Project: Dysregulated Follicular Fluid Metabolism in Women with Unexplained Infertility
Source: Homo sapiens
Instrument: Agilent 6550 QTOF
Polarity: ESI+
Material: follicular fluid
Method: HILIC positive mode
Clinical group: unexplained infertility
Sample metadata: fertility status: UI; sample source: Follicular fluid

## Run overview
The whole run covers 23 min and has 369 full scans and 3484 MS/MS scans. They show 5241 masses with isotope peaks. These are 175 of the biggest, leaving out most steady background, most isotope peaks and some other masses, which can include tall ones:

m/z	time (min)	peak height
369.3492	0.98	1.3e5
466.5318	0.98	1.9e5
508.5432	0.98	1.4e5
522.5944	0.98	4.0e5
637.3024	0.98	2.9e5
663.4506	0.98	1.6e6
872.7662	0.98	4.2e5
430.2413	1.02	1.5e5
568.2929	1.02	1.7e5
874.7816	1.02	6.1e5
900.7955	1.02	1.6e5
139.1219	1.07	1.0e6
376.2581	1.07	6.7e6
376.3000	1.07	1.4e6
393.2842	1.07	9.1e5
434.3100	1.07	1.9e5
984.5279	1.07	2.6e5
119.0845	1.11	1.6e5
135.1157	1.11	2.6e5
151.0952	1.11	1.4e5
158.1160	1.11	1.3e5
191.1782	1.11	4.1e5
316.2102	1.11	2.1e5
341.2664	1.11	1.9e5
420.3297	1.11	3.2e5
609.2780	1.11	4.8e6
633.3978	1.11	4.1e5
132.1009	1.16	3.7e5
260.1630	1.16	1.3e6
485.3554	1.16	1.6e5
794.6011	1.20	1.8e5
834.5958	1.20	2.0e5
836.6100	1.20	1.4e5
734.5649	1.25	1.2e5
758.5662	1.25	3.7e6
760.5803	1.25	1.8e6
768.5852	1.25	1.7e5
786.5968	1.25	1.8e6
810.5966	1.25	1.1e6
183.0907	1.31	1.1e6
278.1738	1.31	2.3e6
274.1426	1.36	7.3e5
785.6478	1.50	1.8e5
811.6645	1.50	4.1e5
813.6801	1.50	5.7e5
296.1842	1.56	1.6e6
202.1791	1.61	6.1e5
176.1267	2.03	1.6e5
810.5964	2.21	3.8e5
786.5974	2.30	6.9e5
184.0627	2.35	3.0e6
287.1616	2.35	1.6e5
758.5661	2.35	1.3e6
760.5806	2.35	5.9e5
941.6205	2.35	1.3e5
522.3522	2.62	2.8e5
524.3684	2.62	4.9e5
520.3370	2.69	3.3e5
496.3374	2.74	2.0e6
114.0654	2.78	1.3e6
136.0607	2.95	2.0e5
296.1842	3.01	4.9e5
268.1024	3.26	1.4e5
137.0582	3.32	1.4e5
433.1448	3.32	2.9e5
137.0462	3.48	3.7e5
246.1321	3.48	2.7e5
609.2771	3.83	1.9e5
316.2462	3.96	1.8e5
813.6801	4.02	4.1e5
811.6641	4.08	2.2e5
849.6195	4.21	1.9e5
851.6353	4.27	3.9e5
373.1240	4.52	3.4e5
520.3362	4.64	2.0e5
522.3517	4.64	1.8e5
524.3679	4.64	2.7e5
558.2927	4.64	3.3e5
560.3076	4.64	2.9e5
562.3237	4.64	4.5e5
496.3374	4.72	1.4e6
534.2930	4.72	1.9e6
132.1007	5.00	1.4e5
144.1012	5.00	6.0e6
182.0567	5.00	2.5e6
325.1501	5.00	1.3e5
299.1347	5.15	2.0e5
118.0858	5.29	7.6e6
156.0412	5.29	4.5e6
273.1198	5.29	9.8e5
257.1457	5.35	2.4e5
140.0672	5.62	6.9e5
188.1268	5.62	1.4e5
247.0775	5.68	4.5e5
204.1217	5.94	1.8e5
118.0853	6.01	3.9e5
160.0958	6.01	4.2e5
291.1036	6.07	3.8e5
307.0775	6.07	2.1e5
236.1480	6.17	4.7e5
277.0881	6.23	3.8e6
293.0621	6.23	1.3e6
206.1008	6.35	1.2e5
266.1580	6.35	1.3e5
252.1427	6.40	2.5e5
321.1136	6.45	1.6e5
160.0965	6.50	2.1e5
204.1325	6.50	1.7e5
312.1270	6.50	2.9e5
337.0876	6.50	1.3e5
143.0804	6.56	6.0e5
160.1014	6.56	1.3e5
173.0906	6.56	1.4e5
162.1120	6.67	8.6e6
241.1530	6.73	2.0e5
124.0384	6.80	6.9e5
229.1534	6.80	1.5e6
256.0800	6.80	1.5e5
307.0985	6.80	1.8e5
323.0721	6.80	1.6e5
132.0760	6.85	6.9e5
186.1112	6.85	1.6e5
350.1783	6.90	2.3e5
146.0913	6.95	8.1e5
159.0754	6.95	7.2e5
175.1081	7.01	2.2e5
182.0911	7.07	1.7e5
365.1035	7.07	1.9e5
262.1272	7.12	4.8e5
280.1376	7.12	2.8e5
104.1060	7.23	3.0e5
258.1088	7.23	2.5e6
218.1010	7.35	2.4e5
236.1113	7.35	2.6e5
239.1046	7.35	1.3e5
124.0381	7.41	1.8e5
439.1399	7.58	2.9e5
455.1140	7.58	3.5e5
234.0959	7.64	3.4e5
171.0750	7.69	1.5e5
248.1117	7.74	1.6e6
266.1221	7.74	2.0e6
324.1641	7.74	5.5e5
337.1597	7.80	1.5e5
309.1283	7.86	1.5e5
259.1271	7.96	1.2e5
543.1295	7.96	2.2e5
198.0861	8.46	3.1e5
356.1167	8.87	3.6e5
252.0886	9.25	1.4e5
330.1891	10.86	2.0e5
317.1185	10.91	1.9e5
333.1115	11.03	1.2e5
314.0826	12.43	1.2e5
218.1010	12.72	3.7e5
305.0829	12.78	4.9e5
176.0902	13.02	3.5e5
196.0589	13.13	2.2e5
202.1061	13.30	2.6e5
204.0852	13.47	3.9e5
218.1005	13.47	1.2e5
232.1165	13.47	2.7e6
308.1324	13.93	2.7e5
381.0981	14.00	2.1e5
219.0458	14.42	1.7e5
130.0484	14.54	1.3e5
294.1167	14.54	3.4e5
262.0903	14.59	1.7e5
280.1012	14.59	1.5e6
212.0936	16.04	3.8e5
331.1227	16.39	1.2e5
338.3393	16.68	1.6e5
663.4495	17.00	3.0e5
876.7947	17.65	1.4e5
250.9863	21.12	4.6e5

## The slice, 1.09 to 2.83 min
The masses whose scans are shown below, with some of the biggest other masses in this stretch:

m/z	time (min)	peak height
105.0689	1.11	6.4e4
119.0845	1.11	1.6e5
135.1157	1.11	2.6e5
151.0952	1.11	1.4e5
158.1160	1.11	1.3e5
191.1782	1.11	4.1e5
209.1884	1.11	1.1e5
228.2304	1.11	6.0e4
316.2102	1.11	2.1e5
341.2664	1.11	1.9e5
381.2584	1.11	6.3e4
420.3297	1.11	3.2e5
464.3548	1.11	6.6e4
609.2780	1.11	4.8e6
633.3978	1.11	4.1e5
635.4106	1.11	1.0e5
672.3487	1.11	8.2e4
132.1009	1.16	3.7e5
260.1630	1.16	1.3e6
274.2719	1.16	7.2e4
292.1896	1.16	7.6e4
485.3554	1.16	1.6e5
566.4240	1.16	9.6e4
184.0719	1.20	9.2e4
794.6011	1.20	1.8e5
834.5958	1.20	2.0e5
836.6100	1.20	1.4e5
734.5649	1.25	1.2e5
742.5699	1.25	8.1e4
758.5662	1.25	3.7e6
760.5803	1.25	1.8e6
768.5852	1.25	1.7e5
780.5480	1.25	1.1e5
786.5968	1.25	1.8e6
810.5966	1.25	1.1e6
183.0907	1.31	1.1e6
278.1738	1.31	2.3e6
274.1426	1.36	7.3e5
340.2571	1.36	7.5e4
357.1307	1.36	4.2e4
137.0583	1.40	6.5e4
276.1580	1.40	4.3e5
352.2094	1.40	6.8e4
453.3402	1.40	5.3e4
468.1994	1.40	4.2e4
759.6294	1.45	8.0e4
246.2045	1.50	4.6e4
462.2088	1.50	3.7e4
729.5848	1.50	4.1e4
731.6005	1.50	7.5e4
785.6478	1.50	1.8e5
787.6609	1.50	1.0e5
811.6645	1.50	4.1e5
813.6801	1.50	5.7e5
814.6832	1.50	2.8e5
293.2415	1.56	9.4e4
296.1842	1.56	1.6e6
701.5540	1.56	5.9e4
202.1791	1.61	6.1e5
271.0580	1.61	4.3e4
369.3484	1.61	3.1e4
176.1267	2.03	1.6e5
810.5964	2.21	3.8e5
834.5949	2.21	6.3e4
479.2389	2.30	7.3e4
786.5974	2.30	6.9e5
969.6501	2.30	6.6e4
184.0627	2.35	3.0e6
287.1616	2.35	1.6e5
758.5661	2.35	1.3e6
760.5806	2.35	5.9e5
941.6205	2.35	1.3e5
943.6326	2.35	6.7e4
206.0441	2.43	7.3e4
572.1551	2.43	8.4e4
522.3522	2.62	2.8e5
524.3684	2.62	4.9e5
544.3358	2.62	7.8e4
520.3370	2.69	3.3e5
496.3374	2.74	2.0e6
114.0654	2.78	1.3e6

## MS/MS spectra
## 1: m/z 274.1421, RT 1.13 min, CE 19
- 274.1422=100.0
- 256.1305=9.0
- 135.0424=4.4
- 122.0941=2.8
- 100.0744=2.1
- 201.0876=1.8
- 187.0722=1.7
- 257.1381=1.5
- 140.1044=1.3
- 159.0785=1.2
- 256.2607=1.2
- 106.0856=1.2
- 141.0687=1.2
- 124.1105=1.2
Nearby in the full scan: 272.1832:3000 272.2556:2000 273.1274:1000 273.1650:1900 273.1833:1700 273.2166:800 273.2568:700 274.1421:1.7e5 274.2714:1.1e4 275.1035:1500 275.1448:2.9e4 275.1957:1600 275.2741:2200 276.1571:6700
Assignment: Likely formula C16H19NO3 ([M+H]+, ion C16H20NO3+).
Peak assignments:
  274.1422 C16H20NO3+ precursor
  257.1381 C16H19NO2+•
  256.1305 C16H18NO2+ (H2O lost)
  159.0785 C11H11O+ (C5H9NO2 lost)
  141.0687 C11H9+ (C5H11NO3 lost)
  135.0424 C8H7O2+ (C8H13NO lost)
  124.1105 C8H14N+ (C8H6O3 lost)
  106.0856 C4H12NO2+ (C12H8O lost)
  100.0744 C5H10NO+ (C11H10O2 lost)

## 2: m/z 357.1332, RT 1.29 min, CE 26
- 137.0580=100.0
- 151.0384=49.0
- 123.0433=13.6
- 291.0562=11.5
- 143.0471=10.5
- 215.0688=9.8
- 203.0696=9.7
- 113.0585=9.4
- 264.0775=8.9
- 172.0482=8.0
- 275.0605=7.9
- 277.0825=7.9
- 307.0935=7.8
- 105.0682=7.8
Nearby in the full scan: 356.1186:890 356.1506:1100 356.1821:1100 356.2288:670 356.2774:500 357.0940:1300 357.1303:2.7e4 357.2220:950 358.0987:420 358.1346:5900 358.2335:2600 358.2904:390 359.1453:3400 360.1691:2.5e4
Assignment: Small ions: 113.0585 C6H9O2+.

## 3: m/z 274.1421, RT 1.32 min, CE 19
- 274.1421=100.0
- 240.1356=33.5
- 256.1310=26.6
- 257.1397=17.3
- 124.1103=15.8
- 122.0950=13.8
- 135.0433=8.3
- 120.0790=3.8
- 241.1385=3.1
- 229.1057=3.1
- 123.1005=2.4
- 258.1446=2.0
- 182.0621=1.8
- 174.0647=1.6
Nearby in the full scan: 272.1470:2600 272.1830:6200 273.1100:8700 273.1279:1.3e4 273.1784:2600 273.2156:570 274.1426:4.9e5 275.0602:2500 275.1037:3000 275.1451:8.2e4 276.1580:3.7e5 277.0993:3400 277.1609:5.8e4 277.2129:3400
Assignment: Likely formula C16H19NO3 ([M+H]+, ion C16H20NO3+). Class: Benzopyrans.
Peak assignments:
  274.1421 C16H20NO3+ precursor
  256.1310 C16H18NO2+ (H2O lost)
  135.0433 C8H7O2+ (C8H13NO lost)
  124.1103 C8H14N+ (C8H6O3 lost)
  122.0950 C8H12N+ (C8H8O3 lost)
  120.0790 C8H10N+ (C8H10O3 lost)
Ranked candidates for C16H19NO3 [M+H]+:
  Cc1cccc2c1C(=O)C1C(CC[N+]3([O-])CCCC13)O2 0.31
  something else 0.69

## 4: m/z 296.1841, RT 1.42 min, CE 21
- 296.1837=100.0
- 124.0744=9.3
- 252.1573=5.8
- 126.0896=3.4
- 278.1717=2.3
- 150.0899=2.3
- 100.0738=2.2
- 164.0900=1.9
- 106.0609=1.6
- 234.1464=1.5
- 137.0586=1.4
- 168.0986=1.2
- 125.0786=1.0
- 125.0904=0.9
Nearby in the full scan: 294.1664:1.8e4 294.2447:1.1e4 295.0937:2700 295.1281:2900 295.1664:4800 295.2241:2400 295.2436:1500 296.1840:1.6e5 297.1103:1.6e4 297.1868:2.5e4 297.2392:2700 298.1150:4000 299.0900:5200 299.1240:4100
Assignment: Ion formula probably C16H26NO4+.
Peak assignments:
  296.1837 C16H26NO4+ precursor
  278.1717 C16H24NO3+ (H2O lost)
  252.1573 C14H22NO3+ (C2H4O lost)
  234.1464 C14H20NO2+ (C2H6O2 lost)
  164.0900 C6H14NO4+ (C10H12 lost)
  150.0899 C9H12NO+ (C7H14O3 lost)
  137.0586 C8H9O2+ (C8H17NO2 lost)
  126.0896 C7H12NO+ (C9H14O3 lost)
  124.0744 C7H10NO+ (C9H16O3 lost)
  100.0738 C5H10NO+ (C11H16O3 lost)

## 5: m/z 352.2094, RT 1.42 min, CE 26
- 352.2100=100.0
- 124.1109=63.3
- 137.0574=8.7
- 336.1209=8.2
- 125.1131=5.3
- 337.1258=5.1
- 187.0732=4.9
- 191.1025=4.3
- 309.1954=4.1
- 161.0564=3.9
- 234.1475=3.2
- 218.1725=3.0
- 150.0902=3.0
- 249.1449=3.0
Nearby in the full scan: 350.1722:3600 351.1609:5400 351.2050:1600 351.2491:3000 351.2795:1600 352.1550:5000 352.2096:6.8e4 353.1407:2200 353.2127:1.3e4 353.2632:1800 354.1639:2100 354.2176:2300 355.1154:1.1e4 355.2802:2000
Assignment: Ion formula probably C19H30NO5+.
Peak assignments:
  352.2100 C19H30NO5+ precursor
  234.1475 C14H20NO2+ (C5H10O3 lost)
  218.1725 C11H24NO3+ (C8H6O2 lost)
  187.0732 C12H11O2+
  150.0902 C9H12NO+
  137.0574 C8H9O2+
  124.1109 C8H14N+

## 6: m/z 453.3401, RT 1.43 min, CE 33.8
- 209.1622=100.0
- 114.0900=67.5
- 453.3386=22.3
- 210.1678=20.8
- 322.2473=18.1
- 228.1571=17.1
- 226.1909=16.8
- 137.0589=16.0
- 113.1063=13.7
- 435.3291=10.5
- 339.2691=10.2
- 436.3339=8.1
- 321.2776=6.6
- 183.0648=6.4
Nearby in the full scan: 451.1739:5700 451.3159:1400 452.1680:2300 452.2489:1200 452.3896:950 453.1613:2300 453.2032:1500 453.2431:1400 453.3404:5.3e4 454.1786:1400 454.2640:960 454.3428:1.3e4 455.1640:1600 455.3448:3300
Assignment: Ion formula C24H45N4O4+; adduct and structure open. Class: Lactams. A better scan would help confirm this.
Peak assignments:
  453.3386 C24H45N4O4+ precursor
  435.3291 C24H43N4O3+ (H2O lost)
  322.2473 C20H34O3+•
  228.1571 C12H22NO3+
  209.1622 C12H21N2O+
  183.0648 C10H7N4+
  137.0589 C8H9O2+
  114.0900 C6H12NO+
  113.1063 C6H13N2+

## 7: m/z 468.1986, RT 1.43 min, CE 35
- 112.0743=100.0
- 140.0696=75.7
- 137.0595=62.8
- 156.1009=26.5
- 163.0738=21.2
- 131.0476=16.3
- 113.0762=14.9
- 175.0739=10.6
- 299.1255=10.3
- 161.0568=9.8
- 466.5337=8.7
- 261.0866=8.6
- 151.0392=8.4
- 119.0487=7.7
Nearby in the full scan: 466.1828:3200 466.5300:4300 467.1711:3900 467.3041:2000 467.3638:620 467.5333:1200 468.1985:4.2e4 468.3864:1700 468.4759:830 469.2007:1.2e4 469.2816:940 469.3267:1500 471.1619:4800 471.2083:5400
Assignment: Small ions: 140.0696 C7H10NO2+, 112.0743 C6H10NO+.

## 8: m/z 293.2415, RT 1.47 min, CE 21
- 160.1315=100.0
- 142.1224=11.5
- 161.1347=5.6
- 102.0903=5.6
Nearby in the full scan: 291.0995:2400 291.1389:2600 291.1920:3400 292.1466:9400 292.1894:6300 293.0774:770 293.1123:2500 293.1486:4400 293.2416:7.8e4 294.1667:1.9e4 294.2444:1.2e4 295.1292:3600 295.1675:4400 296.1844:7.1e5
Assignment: Tentatively Edetol, CC(O)CN(CCN(CC(C)O)CC(C)O)CC(C)O (C14H32N2O4, [M+H]+). A better scan would help confirm this.
Peak assignments:
  160.1315 C8H18NO2+ (C6H15NO2 lost)
  102.0903 C5H12NO+ (C9H21NO3 lost)
Ranked candidates for C14H32N2O4 [M+H]+:
  Edetol, CC(O)CN(CCN(CC(C)O)CC(C)O)CC(C)O 0.54
  something else 0.46

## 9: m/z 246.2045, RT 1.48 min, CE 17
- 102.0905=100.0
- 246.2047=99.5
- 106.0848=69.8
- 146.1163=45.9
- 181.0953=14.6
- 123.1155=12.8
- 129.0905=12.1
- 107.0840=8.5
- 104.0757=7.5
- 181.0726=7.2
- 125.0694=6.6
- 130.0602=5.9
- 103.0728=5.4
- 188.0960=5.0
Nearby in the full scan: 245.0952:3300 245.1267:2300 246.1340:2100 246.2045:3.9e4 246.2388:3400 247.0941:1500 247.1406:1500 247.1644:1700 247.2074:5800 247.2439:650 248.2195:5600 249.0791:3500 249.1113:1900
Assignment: Likely formula C13H27NO3 ([M+H]+, ion C13H28NO3+).
Peak assignments:
  246.2047 C13H28NO3+ precursor
  146.1163 C7H16NO2+ (C6H12O lost)
  129.0905 C7H13O2+ (C6H15NO lost)
  123.1155 C9H15+
  107.0840 C8H11+
  106.0848 C4H12NO2+ (C9H16O lost)
  102.0905 C5H12NO+ (C8H16O2 lost)
Ranked candidates for C13H27NO3 [M+H]+:
  CC1(C)CC(O)CC(C)(C)N1CCOCCO (in silico) 0.18
  CC1(C)CC(OCCO)CC(C)(C)N1CCO 0.05
  CC(C)(O)CON1C(C)(C)CC(O)CC1(C)C 0.03
  something else 0.74

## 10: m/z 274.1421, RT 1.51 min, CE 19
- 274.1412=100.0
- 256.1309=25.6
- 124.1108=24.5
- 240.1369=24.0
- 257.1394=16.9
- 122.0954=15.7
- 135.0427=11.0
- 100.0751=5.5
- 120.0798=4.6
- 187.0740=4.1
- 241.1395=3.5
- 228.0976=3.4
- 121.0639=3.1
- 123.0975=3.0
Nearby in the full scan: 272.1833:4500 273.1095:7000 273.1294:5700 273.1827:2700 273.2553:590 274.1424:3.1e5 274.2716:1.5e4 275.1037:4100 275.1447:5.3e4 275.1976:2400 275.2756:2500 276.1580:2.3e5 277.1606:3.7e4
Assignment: Likely formula C16H19NO3 ([M+H]+, ion C16H20NO3+). Class: Benzopyrans.
Peak assignments:
  274.1412 C16H20NO3+ precursor
  257.1394 C16H19NO2+•
  256.1309 C16H18NO2+ (H2O lost)
  187.0740 C12H11O2+ (C4H9NO lost)
  135.0427 C8H7O2+ (C8H13NO lost)
  124.1108 C8H14N+ (C8H6O3 lost)
  122.0954 C8H12N+ (C8H8O3 lost)
  121.0639 C8H9O+ (C8H11NO2 lost)
  120.0798 C8H10N+ (C8H10O3 lost)
  100.0751 C5H10NO+ (C11H10O2 lost)
Ranked candidates for C16H19NO3 [M+H]+:
  Cc1cccc2c1C(=O)C1C(CC[N+]3([O-])CCCC13)O2 0.31
  something else 0.69

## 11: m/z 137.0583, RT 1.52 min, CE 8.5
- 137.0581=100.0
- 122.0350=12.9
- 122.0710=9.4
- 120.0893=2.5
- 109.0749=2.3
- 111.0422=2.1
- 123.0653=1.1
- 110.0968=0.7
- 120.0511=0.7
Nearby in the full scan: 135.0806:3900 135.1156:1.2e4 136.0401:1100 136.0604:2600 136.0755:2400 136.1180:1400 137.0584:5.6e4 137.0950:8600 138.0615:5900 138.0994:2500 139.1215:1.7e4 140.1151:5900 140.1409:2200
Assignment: Appears at about the same time as scan 6, whose fragments include this mass, so it may be a piece broken off in the ion source. Going by this scan only: Not annotated.

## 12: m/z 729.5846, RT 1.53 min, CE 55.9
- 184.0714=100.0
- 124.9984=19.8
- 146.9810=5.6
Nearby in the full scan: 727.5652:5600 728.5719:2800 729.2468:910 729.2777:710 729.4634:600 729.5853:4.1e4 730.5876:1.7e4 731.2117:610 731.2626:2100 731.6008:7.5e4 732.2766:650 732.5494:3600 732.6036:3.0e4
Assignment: Likely formula C41H81N2O6P ([M+H]+, ion C41H82N2O6P+). Class: Sphingolipids.
Peak assignments:
  184.0714 C5H15NO4P+
  124.9984 C2H6O4P+

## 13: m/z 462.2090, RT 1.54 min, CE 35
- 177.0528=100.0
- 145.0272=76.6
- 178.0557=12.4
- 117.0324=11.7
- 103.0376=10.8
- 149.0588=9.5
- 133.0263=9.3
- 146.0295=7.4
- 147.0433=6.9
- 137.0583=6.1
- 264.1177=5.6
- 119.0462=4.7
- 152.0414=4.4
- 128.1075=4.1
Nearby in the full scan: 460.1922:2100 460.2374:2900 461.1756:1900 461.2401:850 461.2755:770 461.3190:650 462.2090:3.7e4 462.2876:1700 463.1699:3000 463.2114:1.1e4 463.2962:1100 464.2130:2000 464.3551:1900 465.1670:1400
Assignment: Ion formula probably C24H32NO8+.
Peak assignments:
  177.0528 C10H9O3+
  149.0588 C9H9O2+
  147.0433 C9H7O2+
  145.0272 C9H5O2+
  137.0583 C8H9O2+
  133.0263 C8H5O2+
  117.0324 C8H5O+
  103.0376 C4H7O3+

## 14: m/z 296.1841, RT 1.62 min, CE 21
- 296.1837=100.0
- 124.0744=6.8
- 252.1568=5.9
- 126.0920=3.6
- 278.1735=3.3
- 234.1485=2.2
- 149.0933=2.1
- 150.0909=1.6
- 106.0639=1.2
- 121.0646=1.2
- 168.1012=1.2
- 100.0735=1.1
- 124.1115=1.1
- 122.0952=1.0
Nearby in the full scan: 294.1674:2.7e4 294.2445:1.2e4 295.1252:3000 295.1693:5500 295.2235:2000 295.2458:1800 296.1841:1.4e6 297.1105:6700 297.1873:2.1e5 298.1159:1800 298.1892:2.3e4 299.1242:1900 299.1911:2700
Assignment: Neutral losses: H2O to 278.1735. Small ions: 124.0744 C7H10NO+, 122.0952 C8H12N+, 106.0639 C7H8N+.

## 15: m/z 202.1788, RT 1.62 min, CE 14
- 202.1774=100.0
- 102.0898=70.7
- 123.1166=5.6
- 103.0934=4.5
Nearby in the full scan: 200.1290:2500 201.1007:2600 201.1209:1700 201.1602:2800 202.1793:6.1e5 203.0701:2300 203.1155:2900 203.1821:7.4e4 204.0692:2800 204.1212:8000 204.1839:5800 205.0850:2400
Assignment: [M+H]+ of C11H23NO2, probably 4-Hydroxy-1-(2-hydroxyethyl)-2,2,6,6-tetramethylpiperidine, CC1(C)CC(O)CC(C)(C)N1CCO. Class: Piperidines.
Peak assignments:
  202.1774 C11H24NO2+ precursor
  123.1166 C9H15+
  102.0898 C5H12NO+ (C6H12O lost)
Ranked candidates for C11H23NO2 [M+H]+:
  4-Hydroxy-1-(2-hydroxyethyl)-2,2,6,6-tetramethylpiperidine, CC1(C)CC(O)CC(C)(C)N1CCO 0.71
  1-(2-hydroxyethyl)-2,2,5,6-tetramethylpiperidin-4-ol, CC1C(O)CC(C)(C)N(CCO)C1C 0.03
  something else 0.26

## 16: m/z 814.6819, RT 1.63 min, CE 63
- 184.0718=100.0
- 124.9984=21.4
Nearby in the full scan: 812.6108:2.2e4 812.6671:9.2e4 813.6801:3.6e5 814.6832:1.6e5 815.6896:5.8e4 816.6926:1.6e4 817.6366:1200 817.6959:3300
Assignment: Lipid SM 42:2;O2 (C47H93N2O6P, [M+H]+); chains and positions are not fixed. What was isolated is the M+1 isotope of that ion.

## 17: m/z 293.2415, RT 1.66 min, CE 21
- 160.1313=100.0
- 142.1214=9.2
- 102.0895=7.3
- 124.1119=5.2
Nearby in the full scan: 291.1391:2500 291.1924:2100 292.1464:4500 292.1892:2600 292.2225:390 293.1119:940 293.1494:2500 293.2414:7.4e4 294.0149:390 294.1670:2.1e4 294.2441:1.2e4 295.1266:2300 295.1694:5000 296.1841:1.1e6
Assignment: Tentatively Edetol, CC(O)CN(CCN(CC(C)O)CC(C)O)CC(C)O (C14H32N2O4, [M+H]+). A better scan would help confirm this.
Peak assignments:
  160.1313 C8H18NO2+ (C6H15NO2 lost)
  142.1214 C8H16NO+
  102.0895 C5H12NO+ (C9H21NO3 lost)
Ranked candidates for C14H32N2O4 [M+H]+:
  Edetol, CC(O)CN(CCN(CC(C)O)CC(C)O)CC(C)O 0.57
  OCCCN(CCCO)CCN(CCCO)CCCO 0.08
  something else 0.35

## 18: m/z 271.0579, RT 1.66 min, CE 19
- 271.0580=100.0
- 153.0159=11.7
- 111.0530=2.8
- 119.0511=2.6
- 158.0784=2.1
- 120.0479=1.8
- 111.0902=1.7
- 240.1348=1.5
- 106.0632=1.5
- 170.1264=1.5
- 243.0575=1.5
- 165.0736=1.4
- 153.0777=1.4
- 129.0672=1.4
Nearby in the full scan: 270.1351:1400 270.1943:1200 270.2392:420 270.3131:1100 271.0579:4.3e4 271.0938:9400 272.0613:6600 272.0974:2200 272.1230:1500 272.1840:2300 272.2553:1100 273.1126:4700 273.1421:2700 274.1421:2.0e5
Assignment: Ion formula probably C15H11O5+.

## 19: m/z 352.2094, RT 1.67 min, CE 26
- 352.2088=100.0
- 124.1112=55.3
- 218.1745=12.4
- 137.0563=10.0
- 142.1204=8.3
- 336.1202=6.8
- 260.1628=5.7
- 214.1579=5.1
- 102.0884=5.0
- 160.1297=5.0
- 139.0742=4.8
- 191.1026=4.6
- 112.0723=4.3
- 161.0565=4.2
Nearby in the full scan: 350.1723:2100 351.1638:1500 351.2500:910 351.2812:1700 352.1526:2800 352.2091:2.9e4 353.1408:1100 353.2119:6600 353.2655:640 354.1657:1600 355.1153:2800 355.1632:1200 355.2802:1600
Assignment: Ion formula probably C19H30NO5+.
Peak assignments:
  352.2088 C19H30NO5+ precursor
  260.1628 C16H22NO2+ (C3H8O3 lost)
  214.1579 C15H20N+ (C4H10O5 lost)
  142.1204 C8H16NO+
  139.0742 C8H11O2+
  124.1112 C8H14N+

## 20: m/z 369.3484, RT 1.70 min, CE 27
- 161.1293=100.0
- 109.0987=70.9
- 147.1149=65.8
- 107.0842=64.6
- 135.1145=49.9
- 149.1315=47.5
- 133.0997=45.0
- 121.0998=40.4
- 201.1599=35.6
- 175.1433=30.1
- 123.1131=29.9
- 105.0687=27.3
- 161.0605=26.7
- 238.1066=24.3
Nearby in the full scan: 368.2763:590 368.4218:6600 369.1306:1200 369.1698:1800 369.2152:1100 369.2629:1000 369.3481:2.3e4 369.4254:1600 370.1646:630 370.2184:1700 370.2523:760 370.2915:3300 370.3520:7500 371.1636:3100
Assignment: Ion formula C27H45+; adduct and structure open. A better scan would help confirm this.

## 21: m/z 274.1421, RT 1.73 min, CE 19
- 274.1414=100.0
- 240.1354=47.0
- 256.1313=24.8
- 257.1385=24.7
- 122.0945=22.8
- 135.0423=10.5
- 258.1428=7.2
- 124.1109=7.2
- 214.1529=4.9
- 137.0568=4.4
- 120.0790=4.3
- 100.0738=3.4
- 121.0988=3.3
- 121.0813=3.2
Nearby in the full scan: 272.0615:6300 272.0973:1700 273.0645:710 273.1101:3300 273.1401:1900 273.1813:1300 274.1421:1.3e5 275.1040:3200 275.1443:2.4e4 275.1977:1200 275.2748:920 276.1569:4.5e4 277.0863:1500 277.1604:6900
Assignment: Likely formula C16H19NO3 ([M+H]+, ion C16H20NO3+). Class: Benzopyrans.
Peak assignments:
  274.1414 C16H20NO3+ precursor
  257.1385 C16H19NO2+•
  256.1313 C16H18NO2+ (H2O lost)
  135.0423 C8H7O2+ (C8H13NO lost)
  124.1109 C8H14N+ (C8H6O3 lost)
  122.0945 C8H12N+ (C8H8O3 lost)
  120.0790 C8H10N+ (C8H10O3 lost)
  100.0738 C5H10NO+ (C11H10O2 lost)
Ranked candidates for C16H19NO3 [M+H]+:
  Cc1cccc2c1C(=O)C1C(CC[N+]3([O-])CCCC13)O2 0.31
  something else 0.69

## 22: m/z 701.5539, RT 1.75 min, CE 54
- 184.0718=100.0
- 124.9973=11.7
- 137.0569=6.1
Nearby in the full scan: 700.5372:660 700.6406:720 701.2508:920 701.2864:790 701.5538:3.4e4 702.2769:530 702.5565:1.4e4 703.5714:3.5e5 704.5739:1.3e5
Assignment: sphingomyelin; SM 34:2;O2; C39H77N2O6P; [M+H]+.
Peak assignments:
  184.0718 C5H15NO4P+
  124.9973 C4HN2O3+

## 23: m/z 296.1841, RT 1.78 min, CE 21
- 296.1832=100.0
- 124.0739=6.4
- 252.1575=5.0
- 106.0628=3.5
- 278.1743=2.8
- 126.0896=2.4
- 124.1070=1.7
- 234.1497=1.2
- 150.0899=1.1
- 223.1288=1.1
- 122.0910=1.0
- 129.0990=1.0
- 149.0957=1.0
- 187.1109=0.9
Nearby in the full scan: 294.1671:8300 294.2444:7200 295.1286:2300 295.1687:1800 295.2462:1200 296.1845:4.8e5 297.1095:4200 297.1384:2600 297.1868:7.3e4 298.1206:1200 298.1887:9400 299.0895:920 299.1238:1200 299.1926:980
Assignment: Small ions: 150.0899 C9H12NO+.

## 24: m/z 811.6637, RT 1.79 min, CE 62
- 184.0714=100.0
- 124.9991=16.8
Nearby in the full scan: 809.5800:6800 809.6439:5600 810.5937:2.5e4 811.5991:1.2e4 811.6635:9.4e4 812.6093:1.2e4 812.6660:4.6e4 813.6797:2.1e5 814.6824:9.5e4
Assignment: Likely formula C47H91N2O6P ([M+H]+, ion C47H92N2O6P+). Class: Sphingolipids.
Peak assignments:
  184.0714 C5H15NO4P+
  124.9991 C2H6O4P+

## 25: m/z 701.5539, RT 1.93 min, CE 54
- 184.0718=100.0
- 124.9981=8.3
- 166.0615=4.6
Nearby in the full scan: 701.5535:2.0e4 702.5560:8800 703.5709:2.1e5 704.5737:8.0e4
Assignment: sphingomyelin; SM 34:2;O2; C39H77N2O6P; [M+H]+.
Peak assignments:
  184.0718 C5H15NO4P+
  166.0615 C5H13NO3P+
  124.9981 C2H6O4P+

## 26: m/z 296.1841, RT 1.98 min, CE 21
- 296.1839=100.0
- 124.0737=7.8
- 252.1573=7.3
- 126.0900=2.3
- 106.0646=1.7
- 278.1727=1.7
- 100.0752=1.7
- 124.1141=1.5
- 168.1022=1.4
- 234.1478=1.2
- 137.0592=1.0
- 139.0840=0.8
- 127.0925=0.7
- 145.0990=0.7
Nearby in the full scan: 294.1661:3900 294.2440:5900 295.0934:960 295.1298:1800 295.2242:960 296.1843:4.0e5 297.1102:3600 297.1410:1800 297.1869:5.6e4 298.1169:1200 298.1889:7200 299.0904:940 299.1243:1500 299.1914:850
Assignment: Ion formula probably C16H26NO4+.
Peak assignments:
  296.1839 C16H26NO4+ precursor
  278.1727 C16H24NO3+ (H2O lost)
  252.1573 C14H22NO3+ (C2H4O lost)
  145.0990 C11H13+ (C5H13NO4 lost)
  137.0592 C8H9O2+ (C8H17NO2 lost)
  126.0900 C7H12NO+ (C9H14O3 lost)
  124.0737 C7H10NO+ (C9H16O3 lost)
  106.0646 C7H8N+ (C9H18O4 lost)
  100.0752 C5H10NO+ (C11H16O3 lost)

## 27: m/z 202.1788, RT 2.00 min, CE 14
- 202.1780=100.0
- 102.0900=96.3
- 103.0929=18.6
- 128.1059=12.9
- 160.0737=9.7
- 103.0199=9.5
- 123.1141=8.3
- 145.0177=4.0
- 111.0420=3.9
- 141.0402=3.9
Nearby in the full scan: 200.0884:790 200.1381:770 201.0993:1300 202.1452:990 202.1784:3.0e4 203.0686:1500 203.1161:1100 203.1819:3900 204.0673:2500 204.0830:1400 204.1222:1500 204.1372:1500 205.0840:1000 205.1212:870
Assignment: Tentatively 4-Hydroxy-1-(2-hydroxyethyl)-2,2,6,6-tetramethylpiperidine, CC1(C)CC(O)CC(C)(C)N1CCO (C11H23NO2, [M+H]+). Class: Piperidines. A better scan would help confirm this.
Peak assignments:
  202.1780 C11H24NO2+ precursor
  128.1059 C7H14NO+ (C4H10O lost)
  102.0900 C5H12NO+ (C6H12O lost)
Ranked candidates for C11H23NO2 [M+H]+:
  4-Hydroxy-1-(2-hydroxyethyl)-2,2,6,6-tetramethylpiperidine, CC1(C)CC(O)CC(C)(C)N1CCO 0.66
  1-(2-hydroxyethyl)-2,2,5,6-tetramethylpiperidin-4-ol, CC1C(O)CC(C)(C)N(CCO)C1C 0.03
  something else 0.31

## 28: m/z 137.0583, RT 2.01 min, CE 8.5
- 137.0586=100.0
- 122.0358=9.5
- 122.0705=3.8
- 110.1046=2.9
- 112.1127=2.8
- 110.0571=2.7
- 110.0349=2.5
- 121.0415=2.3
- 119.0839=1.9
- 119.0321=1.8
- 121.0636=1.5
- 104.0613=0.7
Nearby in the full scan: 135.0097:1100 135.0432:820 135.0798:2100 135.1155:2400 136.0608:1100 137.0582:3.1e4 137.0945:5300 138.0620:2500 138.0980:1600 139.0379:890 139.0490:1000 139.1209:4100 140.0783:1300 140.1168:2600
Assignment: This mass peaks at the same time as that of scan 6, whose fragments include this mass, so it may be a piece formed before the scan. Without that clue: Small ions: 121.0636 C8H9O+.

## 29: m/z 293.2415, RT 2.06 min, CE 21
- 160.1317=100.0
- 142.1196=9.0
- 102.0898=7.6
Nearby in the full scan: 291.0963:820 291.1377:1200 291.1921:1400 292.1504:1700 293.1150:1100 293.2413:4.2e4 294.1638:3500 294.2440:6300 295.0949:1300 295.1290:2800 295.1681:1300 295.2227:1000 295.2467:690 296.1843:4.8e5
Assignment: Tentatively Edetol, CC(O)CN(CCN(CC(C)O)CC(C)O)CC(C)O (C14H32N2O4, [M+H]+). Class: Organonitrogen compounds.
Peak assignments:
  160.1317 C8H18NO2+ (C6H15NO2 lost)
  102.0898 C5H12NO+ (C9H21NO3 lost)
Ranked candidates for C14H32N2O4 [M+H]+:
  Edetol, CC(O)CN(CCN(CC(C)O)CC(C)O)CC(C)O 0.52
  something else 0.48

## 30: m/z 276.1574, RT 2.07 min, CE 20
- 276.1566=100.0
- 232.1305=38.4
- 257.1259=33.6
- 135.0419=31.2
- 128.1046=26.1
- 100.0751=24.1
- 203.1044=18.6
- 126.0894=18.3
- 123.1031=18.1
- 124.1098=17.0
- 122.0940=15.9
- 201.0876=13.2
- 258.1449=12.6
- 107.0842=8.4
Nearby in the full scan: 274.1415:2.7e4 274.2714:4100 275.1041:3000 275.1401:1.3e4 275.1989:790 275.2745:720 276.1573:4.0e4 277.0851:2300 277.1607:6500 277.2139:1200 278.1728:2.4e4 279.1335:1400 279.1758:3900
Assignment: Ion formula probably C16H22NO3+. The call may need more than this one scan.
Peak assignments:
  276.1566 C16H22NO3+ precursor
  232.1305 C14H18NO2+ (C2H4O lost)
  203.1044 C13H15O2+ (C3H7NO lost)
  135.0419 C8H7O2+ (C8H15NO lost)
  126.0894 C7H12NO+ (C9H10O2 lost)
  107.0842 C8H11+ (C8H11NO3 lost)
  100.0751 C5H10NO+ (C11H12O2 lost)

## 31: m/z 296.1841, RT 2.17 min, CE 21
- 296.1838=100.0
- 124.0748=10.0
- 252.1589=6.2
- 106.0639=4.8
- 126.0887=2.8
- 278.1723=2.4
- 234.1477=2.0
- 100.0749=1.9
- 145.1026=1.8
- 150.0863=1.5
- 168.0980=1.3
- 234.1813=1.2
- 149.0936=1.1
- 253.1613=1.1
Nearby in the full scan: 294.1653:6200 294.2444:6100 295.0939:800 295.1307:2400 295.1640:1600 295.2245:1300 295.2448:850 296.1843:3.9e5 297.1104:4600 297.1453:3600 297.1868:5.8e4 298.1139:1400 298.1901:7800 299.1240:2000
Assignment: Ion formula probably C16H26NO4+. Another ion of the same compound would help confirm this.
Peak assignments:
  296.1838 C16H26NO4+ precursor
  278.1723 C16H24NO3+ (H2O lost)
  124.0748 C7H10NO+ (C9H16O3 lost)
  106.0639 C7H8N+ (C9H18O4 lost)
  100.0749 C5H10NO+ (C11H16O3 lost)

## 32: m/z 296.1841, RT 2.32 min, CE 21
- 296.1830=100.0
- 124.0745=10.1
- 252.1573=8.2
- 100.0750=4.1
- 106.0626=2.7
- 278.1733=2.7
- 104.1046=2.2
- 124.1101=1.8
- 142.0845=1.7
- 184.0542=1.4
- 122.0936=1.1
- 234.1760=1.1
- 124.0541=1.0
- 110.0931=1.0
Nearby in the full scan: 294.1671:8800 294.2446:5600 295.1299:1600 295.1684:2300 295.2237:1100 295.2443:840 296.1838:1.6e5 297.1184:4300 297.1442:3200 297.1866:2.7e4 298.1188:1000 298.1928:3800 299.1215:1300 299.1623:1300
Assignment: Ion formula probably C16H26NO4+.
Peak assignments:
  296.1830 C16H26NO4+ precursor
  252.1573 C14H22NO3+ (C2H4O lost)
  142.0845 C7H12NO2+ (C9H14O2 lost)
  124.1101 C8H14N+ (C8H12O4 lost)
  124.0745 C7H10NO+ (C9H16O3 lost)
  100.0750 C5H10NO+ (C11H16O3 lost)

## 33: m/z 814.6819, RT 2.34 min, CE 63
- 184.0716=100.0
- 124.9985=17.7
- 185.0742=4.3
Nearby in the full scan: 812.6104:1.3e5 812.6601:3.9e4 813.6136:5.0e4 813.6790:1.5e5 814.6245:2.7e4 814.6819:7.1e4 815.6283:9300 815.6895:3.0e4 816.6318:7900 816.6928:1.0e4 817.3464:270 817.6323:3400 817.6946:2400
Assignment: Likely the lipid SM 42:2;O2 (C47H93N2O6P, [M+H]+). What was isolated is the M+1 isotope of that ion.

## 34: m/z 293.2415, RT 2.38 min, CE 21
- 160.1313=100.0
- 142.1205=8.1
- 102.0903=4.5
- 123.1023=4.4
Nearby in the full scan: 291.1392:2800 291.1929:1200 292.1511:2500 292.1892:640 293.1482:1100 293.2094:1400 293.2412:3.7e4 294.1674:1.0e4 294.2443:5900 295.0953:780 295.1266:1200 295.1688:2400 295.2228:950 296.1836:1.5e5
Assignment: Tentatively Edetol, CC(O)CN(CCN(CC(C)O)CC(C)O)CC(C)O (C14H32N2O4, [M+H]+). The call may need more than this one scan.
Peak assignments:
  160.1313 C8H18NO2+ (C6H15NO2 lost)
  142.1205 C8H16NO+
  102.0903 C5H12NO+ (C9H21NO3 lost)
Ranked candidates for C14H32N2O4 [M+H]+:
  Edetol, CC(O)CN(CCN(CC(C)O)CC(C)O)CC(C)O 0.63
  something else 0.37

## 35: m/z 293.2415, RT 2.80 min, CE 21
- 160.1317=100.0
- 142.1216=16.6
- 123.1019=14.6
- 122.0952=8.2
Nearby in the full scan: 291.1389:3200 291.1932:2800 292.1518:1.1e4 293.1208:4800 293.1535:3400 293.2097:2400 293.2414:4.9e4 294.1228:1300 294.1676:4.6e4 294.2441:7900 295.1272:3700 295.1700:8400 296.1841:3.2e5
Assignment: Tentatively Edetol, CC(O)CN(CCN(CC(C)O)CC(C)O)CC(C)O (C14H32N2O4, [M+H]+). Class: Organonitrogen compounds.
Peak assignments:
  160.1317 C8H18NO2+ (C6H15NO2 lost)
  142.1216 C8H16NO+
  122.0952 C8H12N+
Ranked candidates for C14H32N2O4 [M+H]+:
  Edetol, CC(O)CN(CCN(CC(C)O)CC(C)O)CC(C)O 0.51
  something else 0.49

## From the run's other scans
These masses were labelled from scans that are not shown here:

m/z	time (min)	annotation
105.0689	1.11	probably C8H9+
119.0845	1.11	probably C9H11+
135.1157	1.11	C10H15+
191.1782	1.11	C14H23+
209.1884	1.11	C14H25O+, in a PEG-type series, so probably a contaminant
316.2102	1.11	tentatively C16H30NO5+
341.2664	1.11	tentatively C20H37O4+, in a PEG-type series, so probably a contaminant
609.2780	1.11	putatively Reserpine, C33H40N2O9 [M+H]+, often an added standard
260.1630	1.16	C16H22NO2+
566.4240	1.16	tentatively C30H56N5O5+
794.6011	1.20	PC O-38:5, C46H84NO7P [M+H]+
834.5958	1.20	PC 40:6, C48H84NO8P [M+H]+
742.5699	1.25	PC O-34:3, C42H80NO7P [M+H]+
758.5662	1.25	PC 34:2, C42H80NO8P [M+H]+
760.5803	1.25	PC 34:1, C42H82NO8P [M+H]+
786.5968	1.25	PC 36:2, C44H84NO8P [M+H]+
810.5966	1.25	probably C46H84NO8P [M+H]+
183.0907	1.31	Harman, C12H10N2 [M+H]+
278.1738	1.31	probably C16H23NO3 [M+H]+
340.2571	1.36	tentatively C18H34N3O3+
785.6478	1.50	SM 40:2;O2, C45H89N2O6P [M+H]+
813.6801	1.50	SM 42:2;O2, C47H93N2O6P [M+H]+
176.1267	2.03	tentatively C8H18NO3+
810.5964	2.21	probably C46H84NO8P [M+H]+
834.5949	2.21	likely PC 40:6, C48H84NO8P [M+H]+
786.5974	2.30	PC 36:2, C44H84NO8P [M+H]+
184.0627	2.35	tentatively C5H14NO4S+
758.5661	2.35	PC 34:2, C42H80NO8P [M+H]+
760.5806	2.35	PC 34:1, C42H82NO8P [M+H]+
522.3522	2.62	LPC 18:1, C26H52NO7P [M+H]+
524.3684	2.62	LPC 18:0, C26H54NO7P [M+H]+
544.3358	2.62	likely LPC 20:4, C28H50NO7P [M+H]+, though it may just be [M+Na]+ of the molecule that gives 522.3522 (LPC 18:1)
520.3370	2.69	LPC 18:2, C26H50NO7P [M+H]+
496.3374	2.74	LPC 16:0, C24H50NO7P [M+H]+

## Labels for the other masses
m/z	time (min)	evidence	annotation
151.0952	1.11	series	probably a PEG-type polymer or detergent, one of a series 44.026 Da apart in neutral mass
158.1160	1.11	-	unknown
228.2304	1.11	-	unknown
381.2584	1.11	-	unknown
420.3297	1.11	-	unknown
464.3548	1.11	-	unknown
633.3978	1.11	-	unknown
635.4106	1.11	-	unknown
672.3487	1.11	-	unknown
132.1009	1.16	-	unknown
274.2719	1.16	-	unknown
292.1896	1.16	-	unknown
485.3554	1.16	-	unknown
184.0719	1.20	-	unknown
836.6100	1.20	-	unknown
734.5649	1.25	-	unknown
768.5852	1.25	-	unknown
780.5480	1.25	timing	probably [M+Na]+ of the molecule that gives 758.5662 (PC 34:2)
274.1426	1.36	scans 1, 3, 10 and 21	probably C16H19NO3 [M+H]+
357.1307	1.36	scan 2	unknown
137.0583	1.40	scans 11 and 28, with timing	probably an in-source fragment of the molecule that gives 453.3402 (C24H45N4O4+)
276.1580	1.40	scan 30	tentatively C16H22NO3+
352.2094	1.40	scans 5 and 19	tentatively C19H30NO5+
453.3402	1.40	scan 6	probably C24H45N4O4+
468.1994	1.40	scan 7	unknown
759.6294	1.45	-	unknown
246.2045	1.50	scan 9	probably C13H27NO3 [M+H]+
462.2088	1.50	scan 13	tentatively C24H32NO8+
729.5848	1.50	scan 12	probably C41H81N2O6P [M+H]+
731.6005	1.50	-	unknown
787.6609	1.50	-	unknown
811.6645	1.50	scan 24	probably C47H91N2O6P [M+H]+
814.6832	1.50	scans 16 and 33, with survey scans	probably an isotope peak of 813.6801
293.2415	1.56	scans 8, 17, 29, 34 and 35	tentatively Edetol, C14H32N2O4 [M+H]+, usually a lab contaminant
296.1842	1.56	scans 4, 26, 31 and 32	tentatively C16H26NO4+
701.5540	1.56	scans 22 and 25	SM 34:2;O2, C39H77N2O6P [M+H]+
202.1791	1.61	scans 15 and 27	likely 4-Hydroxy-1-(2-hydroxyethyl)-2,2,6,6-tetramethylpiperidine, C11H23NO2 [M+H]+, usually a lab contaminant
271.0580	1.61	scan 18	tentatively C15H11O5+
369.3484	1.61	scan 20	probably C27H45+
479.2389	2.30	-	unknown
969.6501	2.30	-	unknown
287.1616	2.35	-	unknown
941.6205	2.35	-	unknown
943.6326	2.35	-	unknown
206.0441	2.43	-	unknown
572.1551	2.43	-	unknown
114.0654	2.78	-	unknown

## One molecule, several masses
- At 1.25 min, 2 masses probably come from one molecule, PC 34:2 (C42H80NO8P): 758.5662 [M+H]+ and 780.5480 [M+Na]+.